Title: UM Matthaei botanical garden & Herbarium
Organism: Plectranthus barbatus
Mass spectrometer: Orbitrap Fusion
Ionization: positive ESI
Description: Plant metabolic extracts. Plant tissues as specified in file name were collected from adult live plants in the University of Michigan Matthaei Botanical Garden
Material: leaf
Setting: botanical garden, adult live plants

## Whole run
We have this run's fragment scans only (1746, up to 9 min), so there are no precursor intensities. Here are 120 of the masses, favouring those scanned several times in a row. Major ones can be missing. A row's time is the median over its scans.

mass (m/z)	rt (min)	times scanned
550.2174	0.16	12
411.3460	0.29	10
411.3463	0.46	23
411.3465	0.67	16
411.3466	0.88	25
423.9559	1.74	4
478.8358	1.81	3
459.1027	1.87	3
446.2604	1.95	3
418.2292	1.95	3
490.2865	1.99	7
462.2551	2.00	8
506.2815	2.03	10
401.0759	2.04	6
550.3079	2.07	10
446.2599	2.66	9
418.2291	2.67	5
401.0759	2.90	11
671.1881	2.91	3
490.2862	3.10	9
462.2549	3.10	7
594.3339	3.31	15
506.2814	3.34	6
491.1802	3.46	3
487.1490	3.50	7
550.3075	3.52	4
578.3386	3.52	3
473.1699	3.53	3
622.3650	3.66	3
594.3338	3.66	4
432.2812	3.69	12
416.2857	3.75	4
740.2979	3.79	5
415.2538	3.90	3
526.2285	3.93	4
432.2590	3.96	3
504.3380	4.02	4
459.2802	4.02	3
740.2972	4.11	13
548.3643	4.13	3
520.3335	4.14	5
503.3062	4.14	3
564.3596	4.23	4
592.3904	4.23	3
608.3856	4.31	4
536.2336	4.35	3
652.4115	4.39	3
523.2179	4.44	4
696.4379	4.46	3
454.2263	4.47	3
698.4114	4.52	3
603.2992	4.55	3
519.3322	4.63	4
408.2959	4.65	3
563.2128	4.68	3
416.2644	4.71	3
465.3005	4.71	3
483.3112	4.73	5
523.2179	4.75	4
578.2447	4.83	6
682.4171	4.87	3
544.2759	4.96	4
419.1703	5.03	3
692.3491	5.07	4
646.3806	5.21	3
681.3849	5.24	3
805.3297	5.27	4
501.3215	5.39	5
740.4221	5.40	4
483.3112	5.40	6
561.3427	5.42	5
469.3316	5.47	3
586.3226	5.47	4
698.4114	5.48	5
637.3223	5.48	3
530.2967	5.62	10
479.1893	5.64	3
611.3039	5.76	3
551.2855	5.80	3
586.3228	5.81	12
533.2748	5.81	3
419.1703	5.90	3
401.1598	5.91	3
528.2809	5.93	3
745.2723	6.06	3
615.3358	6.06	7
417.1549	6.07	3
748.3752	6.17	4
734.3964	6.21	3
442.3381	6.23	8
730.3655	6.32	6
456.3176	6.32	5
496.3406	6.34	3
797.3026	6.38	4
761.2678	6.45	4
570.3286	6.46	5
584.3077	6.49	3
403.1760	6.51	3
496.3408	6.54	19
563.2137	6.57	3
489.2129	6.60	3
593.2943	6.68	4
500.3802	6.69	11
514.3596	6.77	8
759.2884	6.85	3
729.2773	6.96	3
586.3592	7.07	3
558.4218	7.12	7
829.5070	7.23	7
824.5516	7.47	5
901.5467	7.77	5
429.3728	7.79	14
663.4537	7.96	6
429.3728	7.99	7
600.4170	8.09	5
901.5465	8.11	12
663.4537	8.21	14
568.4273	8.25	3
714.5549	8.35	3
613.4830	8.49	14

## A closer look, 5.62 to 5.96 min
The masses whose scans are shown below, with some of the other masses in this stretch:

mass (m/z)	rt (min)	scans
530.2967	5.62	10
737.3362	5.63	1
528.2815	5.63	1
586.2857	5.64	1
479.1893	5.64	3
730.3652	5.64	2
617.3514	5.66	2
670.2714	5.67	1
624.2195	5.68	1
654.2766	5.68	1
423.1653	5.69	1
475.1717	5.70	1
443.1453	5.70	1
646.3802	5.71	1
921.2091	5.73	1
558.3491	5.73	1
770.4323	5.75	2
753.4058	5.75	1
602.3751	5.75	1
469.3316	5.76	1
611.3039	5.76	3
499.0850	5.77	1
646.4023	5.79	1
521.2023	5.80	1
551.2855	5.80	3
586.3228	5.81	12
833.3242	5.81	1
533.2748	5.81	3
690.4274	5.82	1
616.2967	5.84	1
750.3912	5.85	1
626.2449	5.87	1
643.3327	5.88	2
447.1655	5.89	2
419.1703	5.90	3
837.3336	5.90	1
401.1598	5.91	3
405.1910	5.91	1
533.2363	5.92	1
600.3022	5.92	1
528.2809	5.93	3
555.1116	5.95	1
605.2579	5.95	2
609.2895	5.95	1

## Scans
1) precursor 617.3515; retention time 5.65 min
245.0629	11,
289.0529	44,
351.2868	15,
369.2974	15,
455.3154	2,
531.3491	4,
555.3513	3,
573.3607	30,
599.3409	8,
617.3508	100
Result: Likely formula C29H54O12 ([M+Na]+, ion C29H54NaO12+). Estimated probability 0.88.
Peak formulas, by exact mass: 617.3508: C29H54NaO12+ (precursor); 599.3409: C29H52NaO11+; 573.3607: C28H54NaO10+; 555.3513: C28H52NaO9+; 531.3491: C26H52NaO9+; 369.2974: C20H42NaO4+; 351.2868: C20H40NaO3+; 289.0529: C9H14NaO9+; 245.0629: C8H14NaO7+

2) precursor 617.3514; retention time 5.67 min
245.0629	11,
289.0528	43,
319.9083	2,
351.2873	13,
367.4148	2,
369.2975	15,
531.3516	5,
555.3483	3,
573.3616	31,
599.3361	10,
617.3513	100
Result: Likely formula C29H54O12 ([M+Na]+, ion C29H54NaO12+). Estimated probability 0.88.
Peak formulas, by exact mass: 617.3513: C29H54NaO12+ (precursor); 573.3616: C28H54NaO10+; 531.3516: C26H52NaO9+; 369.2975: C20H42NaO4+; 351.2873: C20H40NaO3+; 289.0528: C9H14NaO9+; 245.0629: C8H14NaO7+

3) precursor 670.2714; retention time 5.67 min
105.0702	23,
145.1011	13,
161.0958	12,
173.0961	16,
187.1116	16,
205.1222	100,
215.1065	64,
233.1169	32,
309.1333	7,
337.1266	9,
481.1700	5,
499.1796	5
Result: Tentative composition C31H44NO15+. This scan alone may not settle the call. Estimated probability 0.71.
Peak formulas, by exact mass: 481.1700: C23H29O11+; 309.1333: C16H21O6+; 233.1169: C14H17O3+; 215.1065: C14H15O2+; 205.1222: C13H17O2+; 187.1116: C13H15O+; 173.0961: C12H13O+; 161.0958: C11H13O+; 145.1011: C11H13+; 105.0702: C8H9+

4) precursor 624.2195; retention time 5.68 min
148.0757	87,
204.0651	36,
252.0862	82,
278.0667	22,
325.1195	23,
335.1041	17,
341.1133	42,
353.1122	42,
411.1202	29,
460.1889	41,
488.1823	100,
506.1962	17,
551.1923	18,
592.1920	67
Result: Likely formula C31H33N3O11 ([M+H]+, ion C31H34N3O11+). Estimated probability 0.97.
Peak formulas, by exact mass: 592.1920: C30H30N3O10+; 551.1923: C30H31O10+; 488.1823: C27H26N3O6+; 411.1202: C21H19N2O7+; 353.1122: C19H17N2O5+; 341.1133: C18H17N2O5+; 335.1041: C19H15N2O4+; 325.1195: C18H17N2O4+; 278.0667: C13H12NO6+; 252.0862: C12H14NO5+; 204.0651: C11H10NO3+; 148.0757: C9H10NO+

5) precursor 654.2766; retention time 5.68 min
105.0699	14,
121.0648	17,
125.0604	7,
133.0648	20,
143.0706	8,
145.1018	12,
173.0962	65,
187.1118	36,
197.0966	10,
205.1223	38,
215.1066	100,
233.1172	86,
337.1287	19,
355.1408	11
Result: Tentative composition C31H44NO14+. Estimated probability 0.81.
Peak formulas, by exact mass: 355.1408: C20H21NO5+•; 337.1287: C17H21O7+; 233.1172: C14H17O3+; 215.1066: C14H15O2+; 205.1223: C13H17O2+; 197.0966: C14H13O+; 187.1118: C13H15O+; 173.0962: C12H13O+; 145.1018: C11H13+; 143.0706: C7H11O3+; 133.0648: C9H9O+; 125.0604: C7H9O2+; 121.0648: C8H9O+; 105.0699: C8H9+

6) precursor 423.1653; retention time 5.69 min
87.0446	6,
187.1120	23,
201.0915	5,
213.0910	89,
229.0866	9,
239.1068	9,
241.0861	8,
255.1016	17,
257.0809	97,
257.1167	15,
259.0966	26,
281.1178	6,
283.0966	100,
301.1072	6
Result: Tentative composition C21H27O9+. Estimated probability 0.77.
Peak formulas, by exact mass: 301.1072: C17H17O5+; 281.1178: C18H17O3+; 259.0966: C15H15O4+; 257.1167: C16H17O3+; 257.0809: C15H13O4+; 255.1016: C16H15O3+; 241.0861: C15H13O3+; 239.1068: C16H15O2+; 229.0866: C14H13O3+; 213.0910: C14H13O2+; 201.0915: C13H13O2+; 187.1120: C13H15O+; 87.0446: C4H7O2+

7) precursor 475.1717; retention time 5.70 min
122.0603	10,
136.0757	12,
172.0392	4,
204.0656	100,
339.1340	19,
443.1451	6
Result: Candidate ion formulas, none certain: C23H27N2O9+ 0.83. If right, neutral C23H26N2O9, [M+H]+. If C23H27N2O9+: peaks explained: 443.1451 C22H23N2O8+, 339.1340 C19H19N2O4+, 204.0656 C11H10NO3+, 172.0392 C10H6NO2+, 136.0757 C8H10NO+, 122.0603 C7H8NO+. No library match.

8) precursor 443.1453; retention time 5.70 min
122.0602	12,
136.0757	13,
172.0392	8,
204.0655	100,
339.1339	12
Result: Candidate ion formulas, none certain: C22H23N2O8+ 0.86. If right, neutral C22H22N2O8, [M+H]+. If C22H23N2O8+: fragments: 339.1339 C19H19N2O4+, 204.0655 C11H10NO3+, 172.0392 C10H6NO2+, 136.0757 C8H10NO+, 122.0602 C7H8NO+. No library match.

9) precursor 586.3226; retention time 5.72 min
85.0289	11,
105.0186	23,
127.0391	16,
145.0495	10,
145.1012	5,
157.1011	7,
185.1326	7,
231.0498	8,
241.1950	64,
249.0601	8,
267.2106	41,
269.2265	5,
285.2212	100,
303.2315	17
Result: Likely formula C29H44O11 ([M+NH4]+, ion C29H48NO11+). Estimated probability 0.98.
Peak formulas, by exact mass: 303.2315: C20H31O2+; 285.2212: C20H29O+; 269.2265: C20H29+; 267.2106: C20H27+; 249.0601: C9H13O8+; 241.1950: C18H25+; 231.0498: C9H11O7+; 185.1326: C14H17+; 157.1011: C12H13+; 145.1012: C11H13+; 145.0495: C6H9O4+; 127.0391: C6H7O3+; 105.0186: C3H5O4+; 85.0289: C4H5O2+

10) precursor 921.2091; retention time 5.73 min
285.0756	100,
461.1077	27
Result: Tentative composition C44H41O22+. Estimated probability 0.74.
Peak formulas, by exact mass: 461.1077: C22H21O11+; 285.0756: C16H13O5+

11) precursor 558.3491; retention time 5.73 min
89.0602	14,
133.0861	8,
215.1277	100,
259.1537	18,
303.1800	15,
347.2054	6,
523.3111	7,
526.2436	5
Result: Likely formula C25H48O12 ([M+NH4]+, ion C25H52NO12+). Estimated probability 0.98.
Possible structures for C25H48O12 [M+NH4]+ (probability): O=C(O)CCCCCCCC(=O)OCCOCCOCCOCCOCCOCCOCCOCCO (in silico), p=0.13; O=C(CCCCCCCC(=O)OCCOCCOCCOCCO)OCCOCCOCCOCCO (in silico), p=0.09; other, p=0.78
Peak formulas, by exact mass: 523.3111: C25H47O11+; 303.1800: C15H27O6+; 259.1537: C13H23O5+; 215.1277: C11H19O4+; 133.0861: C6H13O3+; 89.0602: C4H9O2+

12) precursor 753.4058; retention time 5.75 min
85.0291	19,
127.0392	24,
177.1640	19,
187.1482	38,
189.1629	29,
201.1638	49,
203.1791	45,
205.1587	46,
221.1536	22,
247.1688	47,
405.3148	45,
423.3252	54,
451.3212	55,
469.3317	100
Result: Likely formula C39H60O14 ([M+H]+, ion C39H61O14+). Estimated probability 0.97.
Peak formulas, by exact mass: 469.3317: C30H45O4+; 451.3212: C30H43O3+; 423.3252: C29H43O2+; 405.3148: C29H41O+; 247.1688: C16H23O2+; 221.1536: C14H21O2+; 205.1587: C14H21O+; 203.1791: C15H23+; 201.1638: C15H21+; 187.1482: C14H19+; 177.1640: C13H21+; 127.0392: C6H7O3+; 85.0291: C4H5O2+

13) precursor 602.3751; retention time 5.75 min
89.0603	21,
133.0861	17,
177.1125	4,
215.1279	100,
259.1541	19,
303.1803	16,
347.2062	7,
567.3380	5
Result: Likely formula C27H52O13 ([M+NH4]+, ion C27H56NO13+). Estimated probability 0.98.
Possible structures for C27H52O13 [M+NH4]+ (probability): O=C(O)CCCCCCCC(=O)OCCOCCOCCOCCOCCOCCOCCOCCOCCO (in silico), p=0.15; O=C(CCCCCCCC(=O)OCCOCCOCCOCCOCCO)OCCOCCOCCOCCO (in silico), p=0.07; other, p=0.78
Peak formulas, by exact mass: 567.3380: C27H51O12+; 303.1803: C15H27O6+; 259.1541: C13H23O5+; 215.1279: C11H19O4+; 177.1125: C8H17O4+; 133.0861: C6H13O3+; 89.0603: C4H9O2+

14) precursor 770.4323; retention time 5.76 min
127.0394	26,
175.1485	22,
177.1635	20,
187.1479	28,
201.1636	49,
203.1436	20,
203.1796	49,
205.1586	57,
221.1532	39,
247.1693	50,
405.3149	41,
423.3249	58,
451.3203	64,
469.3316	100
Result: Elutes with scan 12, and together they fit one molecule, C39H60O14, as [M+H]+ there and [M+NH4]+ here. So this ion is probably C39H64NO14+.
Peak formulas, by exact mass: 469.3316: C30H45O4+; 451.3203: C30H43O3+; 423.3249: C29H43O2+; 405.3149: C29H41O+; 247.1693: C16H23O2+; 221.1532: C14H21O2+; 205.1586: C14H21O+; 203.1796: C15H23+; 203.1436: C14H19O+; 201.1636: C15H21+; 187.1479: C14H19+; 177.1635: C13H21+; 175.1485: C13H19+; 127.0394: C6H7O3+

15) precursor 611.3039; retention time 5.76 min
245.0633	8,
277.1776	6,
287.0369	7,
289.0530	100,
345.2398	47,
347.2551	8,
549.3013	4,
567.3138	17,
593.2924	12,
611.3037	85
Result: Likely formula C29H48O12 ([M+Na]+, ion C29H48NaO12+). Estimated probability 0.97.
Peak formulas, by exact mass: 611.3037: C29H48NaO12+ (precursor); 593.2924: C29H46NaO11+; 567.3138: C28H48NaO10+; 347.2551: C20H36NaO3+; 345.2398: C20H34NaO3+; 289.0530: C9H14NaO9+; 287.0369: C9H12NaO9+; 277.1776: C15H26NaO3+; 245.0633: C8H14NaO7+

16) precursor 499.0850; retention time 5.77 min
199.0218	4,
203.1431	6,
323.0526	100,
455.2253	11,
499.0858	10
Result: Ion formula C22H20NaO12+; adduct and structure open. Estimated probability 0.94.
Possible structures for C22H20O12 [M+Na]+ (probability): COc1c(O)c(OC2OC(C(=O)O)C(O)C(O)C2O)c(O)c2c(=O)cc(-c3ccccc3)oc12, p=0.20; 6-O-Methylscutellarin, COc1c(OC2OC(C(=O)O)C(O)C(O)C2O)cc2oc(-c3ccc(O)cc3)cc(=O)c2c1O, p=0.05; COc1c(OC2OC(C(=O)O)C(O)C(O)C2O)c(O)c(O)c2c(=O)cc(-c3ccccc3)oc12, p=0.04; COc1ccccc1-c1cc(=O)c2c(O)c(O)c(OC3OC(C(=O)O)C(O)C(O)C3O)cc2o1, p=0.03; other, p=0.68
Peak formulas, by exact mass: 499.0858: C22H20NaO12+ (precursor); 323.0526: C16H12NaO6+; 199.0218: C6H8NaO6+

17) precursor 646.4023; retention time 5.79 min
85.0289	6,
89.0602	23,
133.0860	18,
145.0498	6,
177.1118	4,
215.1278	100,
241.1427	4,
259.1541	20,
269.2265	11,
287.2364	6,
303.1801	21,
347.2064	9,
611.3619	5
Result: Likely formula C29H56O14 ([M+NH4]+, ion C29H60NO14+). Estimated probability 0.97.
Possible structures for C29H56O14 [M+NH4]+ (probability): O=C(O)CCCCCCCC(=O)OCCOCCOCCOCCOCCOCCOCCOCCOCCOCCO (in silico), p=0.16; other, p=0.84
Peak formulas, by exact mass: 347.2064: C17H31O7+; 303.1801: C15H27O6+; 287.2364: C20H31O+; 269.2265: C20H29+; 259.1541: C13H23O5+; 241.1427: C13H21O4+; 215.1278: C11H19O4+; 177.1118: C8H17O4+; 145.0498: C6H9O4+; 133.0860: C6H13O3+; 89.0602: C4H9O2+; 85.0289: C4H5O2+

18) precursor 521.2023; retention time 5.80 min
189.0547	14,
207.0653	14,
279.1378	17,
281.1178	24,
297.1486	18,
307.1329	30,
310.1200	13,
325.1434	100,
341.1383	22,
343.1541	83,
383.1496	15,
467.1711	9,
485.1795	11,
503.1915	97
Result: Ion formula C26H33O11+; adduct and structure open. Estimated probability 1.00.
Peak formulas, by exact mass: 503.1915: C26H31O10+; 485.1795: C26H29O9+; 467.1711: C26H27O8+; 383.1496: C22H23O6+; 343.1541: C20H23O5+; 341.1383: C20H21O5+; 325.1434: C20H21O4+; 310.1200: C19H18O4+•; 307.1329: C20H19O3+; 297.1486: C19H21O3+; 281.1178: C18H17O3+; 279.1378: C19H19O2+; 207.0653: C11H11O4+; 189.0547: C11H9O3+

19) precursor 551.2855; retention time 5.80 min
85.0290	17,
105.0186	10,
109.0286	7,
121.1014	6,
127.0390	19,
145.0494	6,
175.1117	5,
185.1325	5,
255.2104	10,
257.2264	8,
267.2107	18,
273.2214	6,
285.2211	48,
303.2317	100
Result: Comes out with scan 9, and the two masses fit one molecule, C29H44O11, as [M+NH4]+ there and [M+H-H2O]+ here. The ion is then C29H43O10+.
Peak formulas, by exact mass: 303.2317: C20H31O2+; 285.2211: C20H29O+; 273.2214: C19H29O+; 267.2107: C20H27+; 257.2264: C19H29+; 255.2104: C19H27+; 185.1325: C14H17+; 175.1117: C12H15O+; 145.0494: C6H9O4+; 127.0390: C6H7O3+; 121.1014: C9H13+; 109.0286: C6H5O2+; 105.0186: C3H5O4+; 85.0290: C4H5O2+

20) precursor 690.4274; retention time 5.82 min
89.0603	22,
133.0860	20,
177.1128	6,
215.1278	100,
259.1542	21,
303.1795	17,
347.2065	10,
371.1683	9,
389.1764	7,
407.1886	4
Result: Likely formula C31H60O15 ([M+NH4]+, ion C31H64NO15+). Estimated probability 0.97.
Possible structures for C31H60O15 [M+NH4]+ (probability): O=C(O)CCCCCCCC(=O)OCCOCCOCCOCCOCCOCCOCCOCCOCCOCCOCCO (in silico), p=0.20; other, p=0.80
Peak formulas, by exact mass: 347.2065: C17H31O7+; 303.1795: C15H27O6+; 259.1542: C13H23O5+; 215.1278: C11H19O4+; 177.1128: C8H17O4+; 133.0860: C6H13O3+; 89.0603: C4H9O2+

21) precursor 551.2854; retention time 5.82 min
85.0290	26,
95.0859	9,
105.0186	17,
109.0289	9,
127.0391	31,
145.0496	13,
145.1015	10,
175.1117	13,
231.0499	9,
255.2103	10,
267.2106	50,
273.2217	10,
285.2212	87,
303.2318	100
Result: Appears at about the same time as scan 9, and the two masses fit one molecule, C29H44O11, as [M+NH4]+ there and [M+H-H2O]+ here. That would make the ion C29H43O10+.
Peak formulas, by exact mass: 303.2318: C20H31O2+; 285.2212: C20H29O+; 273.2217: C19H29O+; 267.2106: C20H27+; 255.2103: C19H27+; 231.0499: C9H11O7+; 175.1117: C12H15O+; 145.1015: C11H13+; 145.0496: C6H9O4+; 127.0391: C6H7O3+; 109.0289: C6H5O2+; 105.0186: C3H5O4+; 95.0859: C7H11+; 85.0290: C4H5O2+

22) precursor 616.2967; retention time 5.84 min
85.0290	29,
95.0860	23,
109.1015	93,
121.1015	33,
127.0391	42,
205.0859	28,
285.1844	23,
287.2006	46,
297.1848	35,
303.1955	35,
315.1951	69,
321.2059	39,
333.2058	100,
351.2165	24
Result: Tentative composition C29H46NO13+. Estimated probability 0.86.
Peak formulas, by exact mass: 351.2165: C20H31O5+; 333.2058: C20H29O4+; 321.2059: C19H29O4+; 315.1951: C20H27O3+; 303.1955: C19H27O3+; 297.1848: C20H25O2+; 287.2006: C19H27O2+; 285.1844: C19H25O2+; 205.0859: C12H13O3+; 127.0391: C6H7O3+; 121.1015: C9H13+; 109.1015: C8H13+; 95.0860: C7H11+; 85.0290: C4H5O2+

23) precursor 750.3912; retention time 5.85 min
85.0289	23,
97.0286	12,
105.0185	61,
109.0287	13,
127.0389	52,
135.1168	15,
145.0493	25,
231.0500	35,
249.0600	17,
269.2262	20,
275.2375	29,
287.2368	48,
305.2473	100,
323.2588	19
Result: Likely formula C35H56O16 ([M+NH4]+, ion C35H60NO16+). Estimated probability 0.84. Class: Prenol lipids.
Peak formulas, by exact mass: 323.2588: C20H35O3+; 305.2473: C20H33O2+; 287.2368: C20H31O+; 275.2375: C19H31O+; 269.2262: C20H29+; 249.0600: C9H13O8+; 231.0500: C9H11O7+; 145.0493: C6H9O4+; 135.1168: C10H15+; 127.0389: C6H7O3+; 109.0287: C6H5O2+; 105.0185: C3H5O4+; 97.0286: C5H5O2+; 85.0289: C4H5O2+

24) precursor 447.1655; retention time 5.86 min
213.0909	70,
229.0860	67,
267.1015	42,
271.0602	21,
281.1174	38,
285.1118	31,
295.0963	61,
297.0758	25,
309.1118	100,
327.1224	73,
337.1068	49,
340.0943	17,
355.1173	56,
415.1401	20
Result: Likely formula C23H26O9 ([M+H]+, ion C23H27O9+). Estimated probability 0.97.
Peak formulas, by exact mass: 415.1401: C22H23O8+; 355.1173: C20H19O6+; 340.0943: C19H16O6+•; 337.1068: C20H17O5+; 327.1224: C19H19O5+; 309.1118: C19H17O4+; 297.0758: C17H13O5+; 295.0963: C18H15O4+; 285.1118: C17H17O4+; 281.1174: C18H17O3+; 271.0602: C15H11O5+; 267.1015: C17H15O3+; 229.0860: C14H13O3+; 213.0909: C14H13O2+

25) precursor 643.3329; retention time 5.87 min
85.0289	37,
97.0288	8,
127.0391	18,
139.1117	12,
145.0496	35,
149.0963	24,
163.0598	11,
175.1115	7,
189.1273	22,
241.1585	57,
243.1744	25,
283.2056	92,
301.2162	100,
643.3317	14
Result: Ion formula C32H51O13+; adduct and structure open. Estimated probability 0.99.
Peak formulas, by exact mass: 643.3317: C32H51O13+ (precursor); 301.2162: C20H29O2+; 283.2056: C20H27O+; 243.1744: C17H23O+; 241.1585: C17H21O+; 189.1273: C13H17O+; 175.1115: C12H15O+; 163.0598: C6H11O5+; 149.0963: C10H13O+; 145.0496: C6H9O4+; 139.1117: C9H15O+; 127.0391: C6H7O3+; 97.0288: C5H5O2+; 85.0289: C4H5O2+

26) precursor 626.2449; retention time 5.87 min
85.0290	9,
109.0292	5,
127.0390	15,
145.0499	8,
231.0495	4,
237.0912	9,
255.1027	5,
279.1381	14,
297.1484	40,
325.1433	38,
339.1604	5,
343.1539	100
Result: Likely formula C29H36O14 ([M+NH4]+, ion C29H40NO14+). Estimated probability 0.97.
Peak formulas, by exact mass: 343.1539: C20H23O5+; 339.1604: C21H23O4+; 325.1433: C20H21O4+; 297.1484: C19H21O3+; 279.1381: C19H19O2+; 255.1027: C16H15O3+; 237.0912: C16H13O2+; 231.0495: C9H11O7+; 145.0499: C6H9O4+; 127.0390: C6H7O3+; 109.0292: C6H5O2+; 85.0290: C4H5O2+

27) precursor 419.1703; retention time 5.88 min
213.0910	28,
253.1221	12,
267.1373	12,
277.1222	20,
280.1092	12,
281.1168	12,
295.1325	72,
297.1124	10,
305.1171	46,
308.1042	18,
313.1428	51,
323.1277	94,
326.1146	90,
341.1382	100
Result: Ion formula C22H27O8+; adduct and structure open. Estimated probability 1.00.
Peak formulas, by exact mass: 341.1382: C20H21O5+; 326.1146: C19H18O5+•; 323.1277: C20H19O4+; 313.1428: C19H21O4+; 308.1042: C19H16O4+•; 305.1171: C20H17O3+; 297.1124: C18H17O4+; 295.1325: C19H19O3+; 281.1168: C18H17O3+; 280.1092: C18H16O3+•; 277.1222: C19H17O2+; 267.1373: C18H19O2+; 253.1221: C17H17O2+; 213.0910: C14H13O2+

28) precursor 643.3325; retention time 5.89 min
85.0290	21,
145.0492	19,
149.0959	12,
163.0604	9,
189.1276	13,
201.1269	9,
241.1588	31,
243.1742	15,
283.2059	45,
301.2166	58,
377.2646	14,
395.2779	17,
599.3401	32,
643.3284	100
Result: Low-mass fragments fit 163.0604 C6H11O5+, 149.0959 C10H13O+, 85.0290 C4H5O2+. Commonly read as 163.0604 (hexose oxonium), though other structures fit. No confident formula. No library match.

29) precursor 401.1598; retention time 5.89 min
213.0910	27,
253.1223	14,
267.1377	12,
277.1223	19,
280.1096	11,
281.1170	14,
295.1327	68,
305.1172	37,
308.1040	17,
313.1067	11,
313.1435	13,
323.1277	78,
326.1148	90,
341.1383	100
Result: Likely formula C22H24O7 ([M+H]+, ion C22H25O7+). Estimated probability 0.87.
Peak formulas, by exact mass: 341.1383: C20H21O5+; 326.1148: C19H18O5+•; 323.1277: C20H19O4+; 313.1435: C19H21O4+; 313.1067: C18H17O5+; 308.1040: C19H16O4+•; 305.1172: C20H17O3+; 295.1327: C19H19O3+; 281.1170: C18H17O3+; 280.1096: C18H16O3+•; 277.1223: C19H17O2+; 267.1377: C18H19O2+; 253.1223: C17H17O2+; 213.0910: C14H13O2+

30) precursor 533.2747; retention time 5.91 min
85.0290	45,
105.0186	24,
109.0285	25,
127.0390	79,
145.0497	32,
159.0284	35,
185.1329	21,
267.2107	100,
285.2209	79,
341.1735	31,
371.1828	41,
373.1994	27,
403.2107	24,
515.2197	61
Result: Ion formula C29H41O9+; adduct and structure open. Estimated probability 0.97.
Peak formulas, by exact mass: 403.2107: C23H31O6+; 285.2209: C20H29O+; 267.2107: C20H27+; 185.1329: C14H17+; 159.0284: C6H7O5+; 145.0497: C6H9O4+; 127.0390: C6H7O3+; 109.0285: C6H5O2+; 105.0186: C3H5O4+; 85.0290: C4H5O2+

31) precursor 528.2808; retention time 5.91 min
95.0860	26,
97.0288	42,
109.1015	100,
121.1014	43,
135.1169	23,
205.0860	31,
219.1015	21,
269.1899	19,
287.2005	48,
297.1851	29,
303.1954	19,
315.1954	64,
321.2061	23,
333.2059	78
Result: Likely formula C26H38O10 ([M+NH4]+, ion C26H42NO10+). Estimated probability 0.99.
Peak formulas, by exact mass: 333.2059: C20H29O4+; 321.2061: C19H29O4+; 315.1954: C20H27O3+; 303.1954: C19H27O3+; 287.2005: C19H27O2+; 269.1899: C19H25O+; 219.1015: C13H15O3+; 205.0860: C12H13O3+; 135.1169: C10H15+; 121.1014: C9H13+; 109.1015: C8H13+; 97.0288: C5H5O2+; 95.0860: C7H11+

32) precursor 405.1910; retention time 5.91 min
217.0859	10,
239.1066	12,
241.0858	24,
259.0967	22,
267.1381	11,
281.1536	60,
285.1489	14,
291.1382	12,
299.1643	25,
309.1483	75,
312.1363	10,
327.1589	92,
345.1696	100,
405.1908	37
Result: Likely formula C22H28O7 ([M+H]+, ion C22H29O7+). Estimated probability 0.92.
Possible structures for C22H28O7 [M+H]+ (probability): C=CCC1=C(O)C2=C(C(=O)C1=O)C1(C)CCC(O)C(C)(C)C1C(OC(C)=O)C2O, p=0.16; other, p=0.84
Peak formulas, by exact mass: 405.1908: C22H29O7+ (precursor); 345.1696: C20H25O5+; 327.1589: C20H23O4+; 312.1363: C19H20O4+•; 309.1483: C20H21O3+; 299.1643: C19H23O3+; 291.1382: C20H19O2+; 285.1489: C18H21O3+; 281.1536: C19H21O2+; 267.1381: C18H19O2+; 259.0967: C15H15O4+; 241.0858: C15H13O3+; 239.1066: C16H15O2+; 217.0859: C13H13O3+

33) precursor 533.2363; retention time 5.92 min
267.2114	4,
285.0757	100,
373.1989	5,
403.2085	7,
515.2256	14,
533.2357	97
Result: Comes out with scan 31, and the two masses fit one molecule, C26H38O10, as [M+NH4]+ there and [M+Na]+ here. Without that clue: Neutral losses: H2O to 515.2256. Candidate ion formulas, none certain: C26H38NaO10+ 0.77; C22H38N4O9P+ 0.10. If right, neutral C26H38O10, [M+Na]+. If C26H38NaO10+: peaks explained: 515.2256 C26H36NaO9+, 403.2085 C21H32NaO6+, 373.1989 C20H30NaO5+, 285.0757 C16H13O5+, 267.2114 C20H27+. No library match.

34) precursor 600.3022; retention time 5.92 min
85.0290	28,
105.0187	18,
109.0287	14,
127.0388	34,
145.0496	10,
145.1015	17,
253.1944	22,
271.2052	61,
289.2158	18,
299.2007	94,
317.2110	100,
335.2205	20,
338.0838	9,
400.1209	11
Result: Likely formula C29H42O12 ([M+NH4]+, ion C29H46NO12+). Estimated probability 0.98.
Peak formulas, by exact mass: 317.2110: C20H29O3+; 299.2007: C20H27O2+; 289.2158: C19H29O2+; 271.2052: C19H27O+; 253.1944: C19H25+; 145.1015: C11H13+; 145.0496: C6H9O4+; 127.0388: C6H7O3+; 109.0287: C6H5O2+; 105.0187: C3H5O4+; 85.0290: C4H5O2+

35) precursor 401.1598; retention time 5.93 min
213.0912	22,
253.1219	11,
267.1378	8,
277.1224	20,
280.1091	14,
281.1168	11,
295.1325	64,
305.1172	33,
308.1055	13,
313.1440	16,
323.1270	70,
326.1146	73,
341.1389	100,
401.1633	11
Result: Likely formula C22H24O7 ([M+H]+, ion C22H25O7+). Estimated probability 0.87.
Peak formulas, by exact mass: 401.1633: C22H25O7+ (precursor); 341.1389: C20H21O5+; 326.1146: C19H18O5+•; 323.1270: C20H19O4+; 313.1440: C19H21O4+; 308.1055: C19H16O4+•; 305.1172: C20H17O3+; 295.1325: C19H19O3+; 281.1168: C18H17O3+; 280.1091: C18H16O3+•; 277.1224: C19H17O2+; 267.1378: C18H19O2+; 253.1219: C17H17O2+; 213.0912: C14H13O2+

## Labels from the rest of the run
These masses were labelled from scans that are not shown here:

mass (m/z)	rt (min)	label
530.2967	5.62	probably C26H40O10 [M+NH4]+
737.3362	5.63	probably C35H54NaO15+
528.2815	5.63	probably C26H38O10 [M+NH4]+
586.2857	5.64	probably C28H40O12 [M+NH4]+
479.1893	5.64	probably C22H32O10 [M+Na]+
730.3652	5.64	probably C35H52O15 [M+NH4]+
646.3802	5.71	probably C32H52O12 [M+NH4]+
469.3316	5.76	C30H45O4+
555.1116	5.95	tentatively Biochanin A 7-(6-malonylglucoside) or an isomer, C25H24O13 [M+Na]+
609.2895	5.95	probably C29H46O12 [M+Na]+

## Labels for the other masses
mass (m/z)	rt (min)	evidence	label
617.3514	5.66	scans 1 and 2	probably C29H54O12 [M+Na]+
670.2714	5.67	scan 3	tentatively C31H44NO15+
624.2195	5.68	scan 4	probably C31H33N3O11 [M+H]+
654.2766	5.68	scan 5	tentatively C31H44NO14+
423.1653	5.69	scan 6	tentatively C21H27O9+
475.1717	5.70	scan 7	unknown
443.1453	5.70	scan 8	unknown
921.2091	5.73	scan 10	tentatively C44H41O22+
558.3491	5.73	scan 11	probably C25H48O12 [M+NH4]+
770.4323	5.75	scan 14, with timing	probably [M+NH4]+ of the molecule that gives 753.4058 (C39H60O14)
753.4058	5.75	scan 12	probably C39H60O14 [M+H]+
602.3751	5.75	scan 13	probably C27H52O13 [M+NH4]+
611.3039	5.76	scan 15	probably C29H48O12 [M+Na]+
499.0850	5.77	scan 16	C22H20NaO12+
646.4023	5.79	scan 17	probably C29H56O14 [M+NH4]+
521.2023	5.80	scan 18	C26H33O11+
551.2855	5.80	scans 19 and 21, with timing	probably [M+H-H2O]+ of the molecule that gives 586.3228 (C29H44O11)
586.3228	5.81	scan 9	probably C29H44O11 [M+NH4]+
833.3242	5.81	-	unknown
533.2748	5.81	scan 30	C29H41O9+
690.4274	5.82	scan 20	probably C31H60O15 [M+NH4]+
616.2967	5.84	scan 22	tentatively C29H46NO13+
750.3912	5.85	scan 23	probably C35H56O16 [M+NH4]+
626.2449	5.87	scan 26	probably C29H36O14 [M+NH4]+
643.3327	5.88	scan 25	C32H51O13+
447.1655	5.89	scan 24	probably C23H26O9 [M+H]+
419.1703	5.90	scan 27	C22H27O8+
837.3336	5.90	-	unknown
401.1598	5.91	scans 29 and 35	probably C22H24O7 [M+H]+
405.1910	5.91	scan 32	probably C22H28O7 [M+H]+
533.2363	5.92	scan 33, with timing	probably [M+Na]+ of the molecule that gives 528.2809 (C26H38O10)
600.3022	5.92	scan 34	probably C29H42O12 [M+NH4]+
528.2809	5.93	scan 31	probably C26H38O10 [M+NH4]+
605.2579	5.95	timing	probably [M+Na]+ of the molecule that gives 600.3022 (C29H42O12)

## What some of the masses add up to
- At 5.75 min, 2 masses probably come from one molecule, C39H60O14: 753.4058 [M+H]+ and 770.4323 [M+NH4]+.
- At 5.81 min, 2 masses probably come from one molecule, C29H44O11: 586.3228 [M+NH4]+ and 551.2855 [M+H-H2O]+.
- At 5.92 min, 2 masses probably come from one molecule, C29H42O12: 600.3022 [M+NH4]+ and 605.2579 [M+Na]+.
- At 5.93 min, 2 masses probably come from one molecule, C26H38O10: 528.2809 [M+NH4]+ and 533.2363 [M+Na]+.